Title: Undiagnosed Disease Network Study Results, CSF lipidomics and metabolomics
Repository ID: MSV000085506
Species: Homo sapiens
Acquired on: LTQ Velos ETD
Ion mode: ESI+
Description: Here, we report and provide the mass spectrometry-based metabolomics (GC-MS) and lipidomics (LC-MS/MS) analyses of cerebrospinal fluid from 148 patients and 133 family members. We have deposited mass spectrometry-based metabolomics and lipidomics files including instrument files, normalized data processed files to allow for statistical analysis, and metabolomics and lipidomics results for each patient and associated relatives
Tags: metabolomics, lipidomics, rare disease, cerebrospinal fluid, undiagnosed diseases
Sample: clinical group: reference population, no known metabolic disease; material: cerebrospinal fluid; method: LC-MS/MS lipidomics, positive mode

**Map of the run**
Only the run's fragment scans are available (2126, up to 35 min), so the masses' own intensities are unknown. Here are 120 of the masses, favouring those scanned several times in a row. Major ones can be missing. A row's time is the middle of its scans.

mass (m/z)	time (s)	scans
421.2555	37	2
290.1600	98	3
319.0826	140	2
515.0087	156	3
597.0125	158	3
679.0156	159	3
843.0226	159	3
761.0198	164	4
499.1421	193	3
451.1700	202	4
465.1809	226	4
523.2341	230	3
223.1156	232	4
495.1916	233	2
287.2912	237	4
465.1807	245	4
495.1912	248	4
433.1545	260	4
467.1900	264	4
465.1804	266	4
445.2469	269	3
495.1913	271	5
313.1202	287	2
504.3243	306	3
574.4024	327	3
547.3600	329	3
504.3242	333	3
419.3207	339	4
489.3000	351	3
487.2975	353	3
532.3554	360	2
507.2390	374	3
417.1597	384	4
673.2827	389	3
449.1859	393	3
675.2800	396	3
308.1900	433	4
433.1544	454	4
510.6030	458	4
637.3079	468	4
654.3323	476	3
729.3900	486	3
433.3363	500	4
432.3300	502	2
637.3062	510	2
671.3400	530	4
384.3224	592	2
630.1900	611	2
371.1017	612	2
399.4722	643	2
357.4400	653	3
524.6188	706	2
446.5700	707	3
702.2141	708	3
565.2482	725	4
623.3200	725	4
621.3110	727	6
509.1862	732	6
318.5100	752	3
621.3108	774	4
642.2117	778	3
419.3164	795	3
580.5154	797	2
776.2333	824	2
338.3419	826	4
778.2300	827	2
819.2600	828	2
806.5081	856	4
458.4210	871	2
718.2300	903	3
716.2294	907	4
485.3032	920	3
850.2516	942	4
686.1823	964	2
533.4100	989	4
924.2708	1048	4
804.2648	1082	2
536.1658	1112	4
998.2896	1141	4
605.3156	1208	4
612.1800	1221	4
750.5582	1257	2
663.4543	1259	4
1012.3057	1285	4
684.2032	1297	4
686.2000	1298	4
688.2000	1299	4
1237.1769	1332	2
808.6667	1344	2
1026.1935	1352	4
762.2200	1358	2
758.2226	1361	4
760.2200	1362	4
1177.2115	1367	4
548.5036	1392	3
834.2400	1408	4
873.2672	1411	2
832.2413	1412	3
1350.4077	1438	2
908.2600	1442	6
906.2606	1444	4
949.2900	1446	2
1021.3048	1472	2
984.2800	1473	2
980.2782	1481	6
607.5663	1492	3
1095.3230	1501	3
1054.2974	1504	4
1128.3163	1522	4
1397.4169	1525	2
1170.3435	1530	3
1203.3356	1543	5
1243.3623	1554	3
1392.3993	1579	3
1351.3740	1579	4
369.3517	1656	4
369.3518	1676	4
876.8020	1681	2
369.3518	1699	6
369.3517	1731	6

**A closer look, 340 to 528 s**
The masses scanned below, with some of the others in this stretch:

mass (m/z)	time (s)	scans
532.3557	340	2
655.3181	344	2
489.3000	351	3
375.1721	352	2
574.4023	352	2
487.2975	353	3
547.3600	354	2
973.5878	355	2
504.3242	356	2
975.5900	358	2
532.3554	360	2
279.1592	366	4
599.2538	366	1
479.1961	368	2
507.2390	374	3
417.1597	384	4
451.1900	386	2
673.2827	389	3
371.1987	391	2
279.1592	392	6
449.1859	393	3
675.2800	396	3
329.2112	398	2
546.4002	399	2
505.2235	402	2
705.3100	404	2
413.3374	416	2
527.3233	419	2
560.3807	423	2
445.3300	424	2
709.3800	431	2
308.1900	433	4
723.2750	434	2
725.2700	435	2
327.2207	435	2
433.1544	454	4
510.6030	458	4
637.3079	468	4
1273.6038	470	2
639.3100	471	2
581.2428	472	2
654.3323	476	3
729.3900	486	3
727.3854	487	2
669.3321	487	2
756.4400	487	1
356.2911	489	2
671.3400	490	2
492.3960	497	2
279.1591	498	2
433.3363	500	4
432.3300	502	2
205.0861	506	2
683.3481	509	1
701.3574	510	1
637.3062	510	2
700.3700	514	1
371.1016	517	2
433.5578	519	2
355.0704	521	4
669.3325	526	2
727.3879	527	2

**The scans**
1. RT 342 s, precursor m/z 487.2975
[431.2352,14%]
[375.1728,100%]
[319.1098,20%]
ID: [M+H]+ of C29H43O4P; best candidate, uncertain: CC(C)(C)c1cc2c(c(C(C)(C)C)c1)OP(=O)(O)Oc1c(cc(C(C)(C)C)cc1C(C)(C)C)C2. Likely class: Organic phosphoric acids and derivatives.
Possible structures for C29H43O4P [M+H]+ (probability): CC(C)(C)c1cc2c(c(C(C)(C)C)c1)OP(=O)(O)Oc1c(cc(C(C)(C)C)cc1C(C)(C)C)C2 0.54; CC(C)(C)c1ccc2c(C(C)(C)C)c1Cc1c(C(C)(C)C)ccc(c1C(C)(C)C)OP(=O)(O)O2 0.04; COP1(=O)Oc2c(cc(C(C)(C)C)cc2C(C)(C)C)-c2cc(C(C)(C)C)cc(C(C)(C)C)c2O1 0.04; CC(C)(C)c1cc2c(c(C(C)(C)C)c1)Cc1c(cc(C(C)(C)C)cc1C(C)(C)C)OP(=O)(O)O2 0.04; other 0.34
Annotated peaks: 319.1098 C17H20O4P+; 375.1728 C21H28O4P+; 431.2352 C25H36O4P+ (loss of C4H8)

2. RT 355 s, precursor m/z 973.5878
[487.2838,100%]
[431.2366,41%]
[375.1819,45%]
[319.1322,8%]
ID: This mass peaks at the same time as that of scan 1, and together they fit one molecule, C29H43O4P, as [M+H]+ there and [2M+H]+ here. So this ion is probably C58H87O8P2+.

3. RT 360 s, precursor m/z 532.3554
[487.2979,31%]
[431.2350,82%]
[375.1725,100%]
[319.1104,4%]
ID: Mass differences fit C2H7N to 487.2979. Tentative formulas, best first: C31H51NO4P+, score 0.40.

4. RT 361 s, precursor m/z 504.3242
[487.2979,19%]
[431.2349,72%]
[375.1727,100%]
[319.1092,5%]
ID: This mass peaks at the same time as that of scan 1, and together they fit one molecule, C29H43O4P, as [M+H]+ there and [M+NH4]+ here. So this ion is probably C29H47NO4P+.
Possible structures for C29H43O4P [M+NH4]+ (probability): CC(C)(C)c1cc2c(c(C(C)(C)C)c1)OP(=O)(O)Oc1c(cc(C(C)(C)C)cc1C(C)(C)C)C2 0.47; other 0.53
Annotated peaks: 319.1092 C17H20O4P+; 375.1727 C21H28O4P+; 431.2349 C25H36O4P+ (loss of C4H11N); 487.2979 C29H44O4P+ (loss of NH3)

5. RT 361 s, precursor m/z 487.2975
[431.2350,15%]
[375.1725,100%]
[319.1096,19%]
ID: [M+H]+ of C29H43O4P; best candidate, uncertain: CC(C)(C)c1cc2c(c(C(C)(C)C)c1)OP(=O)(O)Oc1c(cc(C(C)(C)C)cc1C(C)(C)C)C2. Likely class: Organic phosphoric acids and derivatives.
Possible structures for C29H43O4P [M+H]+ (probability): CC(C)(C)c1cc2c(c(C(C)(C)C)c1)OP(=O)(O)Oc1c(cc(C(C)(C)C)cc1C(C)(C)C)C2 0.54; CC(C)(C)c1ccc2c(C(C)(C)C)c1Cc1c(C(C)(C)C)ccc(c1C(C)(C)C)OP(=O)(O)O2 0.04; COP1(=O)Oc2c(cc(C(C)(C)C)cc2C(C)(C)C)-c2cc(C(C)(C)C)cc(C(C)(C)C)c2O1 0.04; CC(C)(C)c1cc2c(c(C(C)(C)C)c1)Cc1c(cc(C(C)(C)C)cc1C(C)(C)C)OP(=O)(O)O2 0.04; other 0.34
Annotated peaks: 319.1096 C17H20O4P+; 375.1725 C21H28O4P+; 431.2350 C25H36O4P+ (loss of C4H8)

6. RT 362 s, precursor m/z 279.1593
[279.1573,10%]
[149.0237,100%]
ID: [M+H]+ of C16H22O4; a weak lead is Dibutyl phthalate, CCCCOC(=O)c1ccccc1C(=O)OCCCC or something close to it. Likely class: Benzene and substituted derivatives.
Annotated peaks: 149.0237 C8H5O3+; 279.1573 C16H23O4+ precursor

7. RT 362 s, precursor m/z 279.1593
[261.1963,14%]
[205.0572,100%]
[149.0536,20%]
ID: Composition C16H23O4+; not identified further. A better scan would help confirm this. Some main peaks are unassigned, so the spectrum may be mixed.

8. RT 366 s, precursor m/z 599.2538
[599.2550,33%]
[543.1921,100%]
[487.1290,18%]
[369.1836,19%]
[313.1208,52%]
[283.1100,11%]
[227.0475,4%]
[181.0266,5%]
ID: Mass differences fit C4H8 to 543.1921. Tentative formulas, best first: C29H45O9P2+, score 0.25.

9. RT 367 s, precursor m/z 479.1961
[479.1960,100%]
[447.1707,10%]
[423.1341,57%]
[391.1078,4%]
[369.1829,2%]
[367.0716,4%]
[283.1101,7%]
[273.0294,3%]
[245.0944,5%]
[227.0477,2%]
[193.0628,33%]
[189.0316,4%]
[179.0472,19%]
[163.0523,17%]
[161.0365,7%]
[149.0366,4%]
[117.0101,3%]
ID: Ion formula probably C21H37O8P2+.
Annotated peaks: 149.0366 C5H10O3P+; 161.0365 C6H10O3P+; 163.0523 C6H12O3P+; 179.0472 C6H12O4P+; 189.0316 C7H10O4P+; 193.0628 C7H14O4P+; 227.0477 C10H12O4P+; 245.0944 C11H18O4P+; 273.0294 C7H15O7P2+; 283.1101 C14H20O4P+; 367.0716 C13H21O8P2+; 369.1829 C19H30O5P+; 391.1078 C16H25O7P2+ (loss of C5H12O); 423.1341 C17H29O8P2+ (loss of C4H8); 447.1707 C20H33O7P2+ (loss of CH4O); 479.1960 C21H37O8P2+ precursor

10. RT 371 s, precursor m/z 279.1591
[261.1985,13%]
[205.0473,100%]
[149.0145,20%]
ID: Composition C16H23O4+; not identified further. A better scan would help confirm this. Some main peaks are unassigned, so the spectrum may be mixed.

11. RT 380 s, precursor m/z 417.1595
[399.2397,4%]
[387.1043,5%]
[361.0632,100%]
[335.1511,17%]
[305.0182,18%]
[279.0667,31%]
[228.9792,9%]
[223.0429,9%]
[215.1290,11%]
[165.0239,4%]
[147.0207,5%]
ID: Ion formula probably C19H31O6P2+. A better scan would help confirm this.

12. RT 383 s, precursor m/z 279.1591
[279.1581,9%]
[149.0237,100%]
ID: [M+H]+ of C16H22O4; a weak lead is Dibutyl phthalate, CCCCOC(=O)c1ccccc1C(=O)OCCCC or something close to it. Likely class: Benzene and substituted derivatives.
Annotated peaks: 149.0237 C8H5O3+; 279.1581 C16H23O4+ precursor

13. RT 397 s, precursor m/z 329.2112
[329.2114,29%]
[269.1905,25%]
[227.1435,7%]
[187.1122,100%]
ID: Composition C21H29O3+; not identified further. Likely class: Prenol lipids.
Annotated peaks: 187.1122 C13H15O+; 227.1435 C16H19O+; 269.1905 C19H25O+ (loss of C2H4O2); 329.2114 C21H29O3+ precursor

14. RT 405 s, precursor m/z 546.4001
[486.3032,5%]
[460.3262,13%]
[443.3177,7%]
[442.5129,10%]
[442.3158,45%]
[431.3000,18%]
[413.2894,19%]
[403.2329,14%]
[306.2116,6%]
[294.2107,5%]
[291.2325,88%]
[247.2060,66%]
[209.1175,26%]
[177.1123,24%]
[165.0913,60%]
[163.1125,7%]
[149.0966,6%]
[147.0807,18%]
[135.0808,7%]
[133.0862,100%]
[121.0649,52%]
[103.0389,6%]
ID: Composition C29H56NO8+; not identified further.
Annotated peaks: 103.0389 C4H7O3+; 121.0649 C8H9O+; 135.0808 C9H11O+; 147.0807 C10H11O+; 149.0966 C10H13O+; 163.1125 C11H15O+; 165.0913 C10H13O2+; 209.1175 C12H17O3+; 247.2060 C17H27O+; 291.2325 C19H31O2+; 403.2329 C20H35O8+; 413.2894 C23H41O6+; 431.3000 C23H43O7+; 442.3158 C24H44NO6+; 460.3262 C24H46NO7+ (loss of C5H10O)

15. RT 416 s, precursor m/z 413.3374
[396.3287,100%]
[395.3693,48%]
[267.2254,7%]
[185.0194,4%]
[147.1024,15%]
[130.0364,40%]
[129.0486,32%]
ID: Composition C23H45N2O4+; not identified further. A better scan would help confirm this. Some main peaks are unassigned, so the spectrum may be mixed.

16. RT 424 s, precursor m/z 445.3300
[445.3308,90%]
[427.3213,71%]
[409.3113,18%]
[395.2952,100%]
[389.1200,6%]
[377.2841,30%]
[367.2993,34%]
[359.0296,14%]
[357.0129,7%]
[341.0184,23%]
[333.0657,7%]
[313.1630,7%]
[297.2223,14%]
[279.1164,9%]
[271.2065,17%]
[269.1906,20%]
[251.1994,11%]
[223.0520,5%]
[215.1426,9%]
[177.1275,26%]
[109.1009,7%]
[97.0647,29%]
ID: Ion C28H45O4+, likely [M+H]+ of C28H44O4; structure open. Likely class: Steroids and steroid derivatives.
Possible structures for C28H44O4 [M+H]+ (probability): COC(=O)C(C)CCCC(C)C1CCC2C3C(O)CC4=CC(=O)CCC4(C)C3CCC12C (in silico) 0.13; other 0.87
Annotated peaks: 97.0647 C6H9O+; 109.1009 C8H13+; 177.1275 C12H17O+; 215.1426 C15H19O+; 269.1906 C19H25O+; 271.2065 C19H27O+; 297.2223 C21H29O+; 367.2993 C26H39O+ (loss of C2H6O3); 377.2841 C27H37O+; 395.2952 C27H39O2+; 409.3113 C28H41O2+ (loss of 2 H2O); 427.3213 C28H43O3+ (loss of H2O); 445.3308 C28H45O4+ precursor

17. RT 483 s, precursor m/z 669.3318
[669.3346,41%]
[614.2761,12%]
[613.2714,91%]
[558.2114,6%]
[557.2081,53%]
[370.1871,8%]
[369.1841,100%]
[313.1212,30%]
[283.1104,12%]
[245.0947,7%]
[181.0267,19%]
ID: Mass differences fit C4H8 to 613.2714. Tentative formulas, best first: C41H46N2NaO5+, score 0.16.

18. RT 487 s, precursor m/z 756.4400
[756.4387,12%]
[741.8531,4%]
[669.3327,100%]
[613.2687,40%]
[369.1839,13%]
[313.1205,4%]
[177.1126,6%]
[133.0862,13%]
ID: Fragments with one fitting formula: 133.0862 C6H13O3+. Tentative formulas, best first: C35H66NO16+, score 0.41.

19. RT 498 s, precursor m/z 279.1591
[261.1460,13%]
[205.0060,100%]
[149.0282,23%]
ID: Composition C16H23O4+; not identified further. A better scan would help confirm this. Some main peaks are unassigned, so the spectrum may be mixed.

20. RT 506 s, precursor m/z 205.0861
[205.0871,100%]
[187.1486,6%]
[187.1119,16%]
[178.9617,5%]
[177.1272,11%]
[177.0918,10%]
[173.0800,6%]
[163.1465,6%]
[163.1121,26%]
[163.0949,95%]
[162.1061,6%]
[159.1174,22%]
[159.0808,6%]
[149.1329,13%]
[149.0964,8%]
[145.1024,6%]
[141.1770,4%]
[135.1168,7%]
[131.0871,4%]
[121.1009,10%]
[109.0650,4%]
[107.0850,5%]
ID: Ion formula probably C12H13O3+. A better scan would help confirm this.

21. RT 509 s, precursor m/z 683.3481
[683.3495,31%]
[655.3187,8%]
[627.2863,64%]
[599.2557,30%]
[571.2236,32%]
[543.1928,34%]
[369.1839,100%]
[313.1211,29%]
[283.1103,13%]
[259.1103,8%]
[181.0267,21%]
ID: Ion formula probably C35H57O9P2+. Another ion of the same compound would help confirm this.
Annotated peaks: 181.0267 C5H10O5P+; 259.1103 C12H20O4P+; 283.1103 C14H20O4P+; 313.1211 C15H22O5P+; 543.1928 C25H37O9P2+; 571.2236 C27H41O9P2+; 599.2557 C29H45O9P2+ (loss of C6H12); 627.2863 C31H49O9P2+ (loss of C4H8); 655.3187 C33H53O9P2+ (loss of C2H4); 683.3495 C35H57O9P2+ precursor

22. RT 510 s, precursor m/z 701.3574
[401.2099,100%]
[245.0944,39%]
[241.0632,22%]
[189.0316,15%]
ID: Ion formula probably C35H59O10P2+.
Annotated peaks: 189.0316 C7H10O4P+; 241.0632 C11H14O4P+; 245.0944 C11H18O4P+; 401.2099 C20H34O6P+

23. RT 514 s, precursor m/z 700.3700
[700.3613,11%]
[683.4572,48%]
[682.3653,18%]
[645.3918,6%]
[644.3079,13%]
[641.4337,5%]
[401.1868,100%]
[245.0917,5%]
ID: Ion formula probably C39H50N5O7+. A better scan would help confirm this.
Annotated peaks: 245.0917 C13H13N2O3+; 401.1868 C25H25N2O3+; 644.3079 C35H42N5O7+ (loss of C4H8)

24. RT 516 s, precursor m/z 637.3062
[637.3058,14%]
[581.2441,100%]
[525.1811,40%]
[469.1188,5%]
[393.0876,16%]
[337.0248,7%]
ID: Mass differences fit C4H8 to 581.2441. Tentative formulas, best first: C27H50NaO15+, score 0.37.

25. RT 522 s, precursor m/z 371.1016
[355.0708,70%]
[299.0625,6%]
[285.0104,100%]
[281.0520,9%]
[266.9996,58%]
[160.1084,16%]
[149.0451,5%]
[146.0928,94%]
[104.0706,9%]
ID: Likely siloxane background ion.

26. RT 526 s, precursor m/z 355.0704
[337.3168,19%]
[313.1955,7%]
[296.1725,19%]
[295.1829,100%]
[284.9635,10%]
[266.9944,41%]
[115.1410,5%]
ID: Likely siloxane background ion. A better scan would help confirm this.

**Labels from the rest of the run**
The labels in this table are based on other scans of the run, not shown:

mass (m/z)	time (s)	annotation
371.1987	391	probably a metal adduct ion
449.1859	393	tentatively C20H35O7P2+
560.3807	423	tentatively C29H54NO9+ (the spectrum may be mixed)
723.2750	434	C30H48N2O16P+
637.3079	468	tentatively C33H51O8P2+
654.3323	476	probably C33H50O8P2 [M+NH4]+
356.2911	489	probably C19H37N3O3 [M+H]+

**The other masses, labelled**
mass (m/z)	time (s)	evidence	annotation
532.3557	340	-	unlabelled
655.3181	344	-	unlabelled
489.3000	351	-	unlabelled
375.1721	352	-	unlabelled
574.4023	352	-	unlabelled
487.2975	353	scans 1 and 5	tentatively CC(C)(C)c1cc2c(c(C(C)(C)C)c1)OP(=O)(O)Oc1c(cc(C(C)(C)C)cc1C(C)(C)C)C2, C29H43O4P [M+H]+, usually a lab contaminant
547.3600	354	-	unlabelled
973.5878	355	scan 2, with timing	probably [2M+H]+ of the molecule that gives 487.2975 (C29H43O4P), usually a lab contaminant
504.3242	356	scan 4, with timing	probably [M+NH4]+ of the molecule that gives 487.2975 (C29H43O4P), usually a lab contaminant
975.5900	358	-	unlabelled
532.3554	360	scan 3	unlabelled
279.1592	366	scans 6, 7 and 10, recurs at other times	tentatively Dibutyl phthalate or an isomer, C16H22O4 [M+H]+, usually a lab contaminant (perhaps background, or a peak's tail)
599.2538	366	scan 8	unlabelled
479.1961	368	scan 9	tentatively C21H37O8P2+
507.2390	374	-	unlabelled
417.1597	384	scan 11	tentatively C19H31O6P2+
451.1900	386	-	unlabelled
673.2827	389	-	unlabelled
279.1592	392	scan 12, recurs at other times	tentatively Dibutyl phthalate or an isomer, C16H22O4 [M+H]+, usually a lab contaminant (perhaps background, or a peak's tail)
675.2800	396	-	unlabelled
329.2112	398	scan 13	C21H29O3+
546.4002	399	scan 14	C29H56NO8+, in a PEG-type series, so probably a contaminant
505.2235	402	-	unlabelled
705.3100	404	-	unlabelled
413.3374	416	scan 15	probably C23H45N2O4+ (the spectrum may be mixed)
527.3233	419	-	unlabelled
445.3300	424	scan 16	probably C28H44O4 [M+H]+
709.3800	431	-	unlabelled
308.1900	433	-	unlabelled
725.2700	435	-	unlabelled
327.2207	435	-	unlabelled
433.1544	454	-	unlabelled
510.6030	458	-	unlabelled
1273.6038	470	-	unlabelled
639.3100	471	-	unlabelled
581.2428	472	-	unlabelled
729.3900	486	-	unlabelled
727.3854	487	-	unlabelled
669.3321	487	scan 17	unlabelled
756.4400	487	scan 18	unlabelled
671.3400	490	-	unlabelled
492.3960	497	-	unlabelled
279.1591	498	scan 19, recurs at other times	probably C16H23O4+ (the spectrum may be mixed) (perhaps background, or a peak's tail)
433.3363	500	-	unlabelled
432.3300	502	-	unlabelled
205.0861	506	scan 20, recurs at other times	tentatively C12H13O3+ (perhaps background, or a peak's tail)
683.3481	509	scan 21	tentatively C35H57O9P2+
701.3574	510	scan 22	tentatively C35H59O10P2+
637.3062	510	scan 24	unlabelled
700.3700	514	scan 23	tentatively C39H50N5O7+
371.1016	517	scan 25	probably a siloxane background ion
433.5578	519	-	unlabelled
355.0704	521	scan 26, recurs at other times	probably a siloxane background ion (perhaps background, or a peak's tail)
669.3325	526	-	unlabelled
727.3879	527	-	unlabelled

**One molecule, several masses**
- At 353 s, 3 masses probably come from one molecule, tentatively CC(C)(C)c1cc2c(c(C(C)(C)C)c1)OP(=O)(O)Oc1c(cc(C(C)(C)C)cc1C(C)(C)C)C2 (C29H43O4P), usually a lab contaminant: 487.2975 [M+H]+, 504.3242 [M+NH4]+ and 973.5878 [2M+H]+.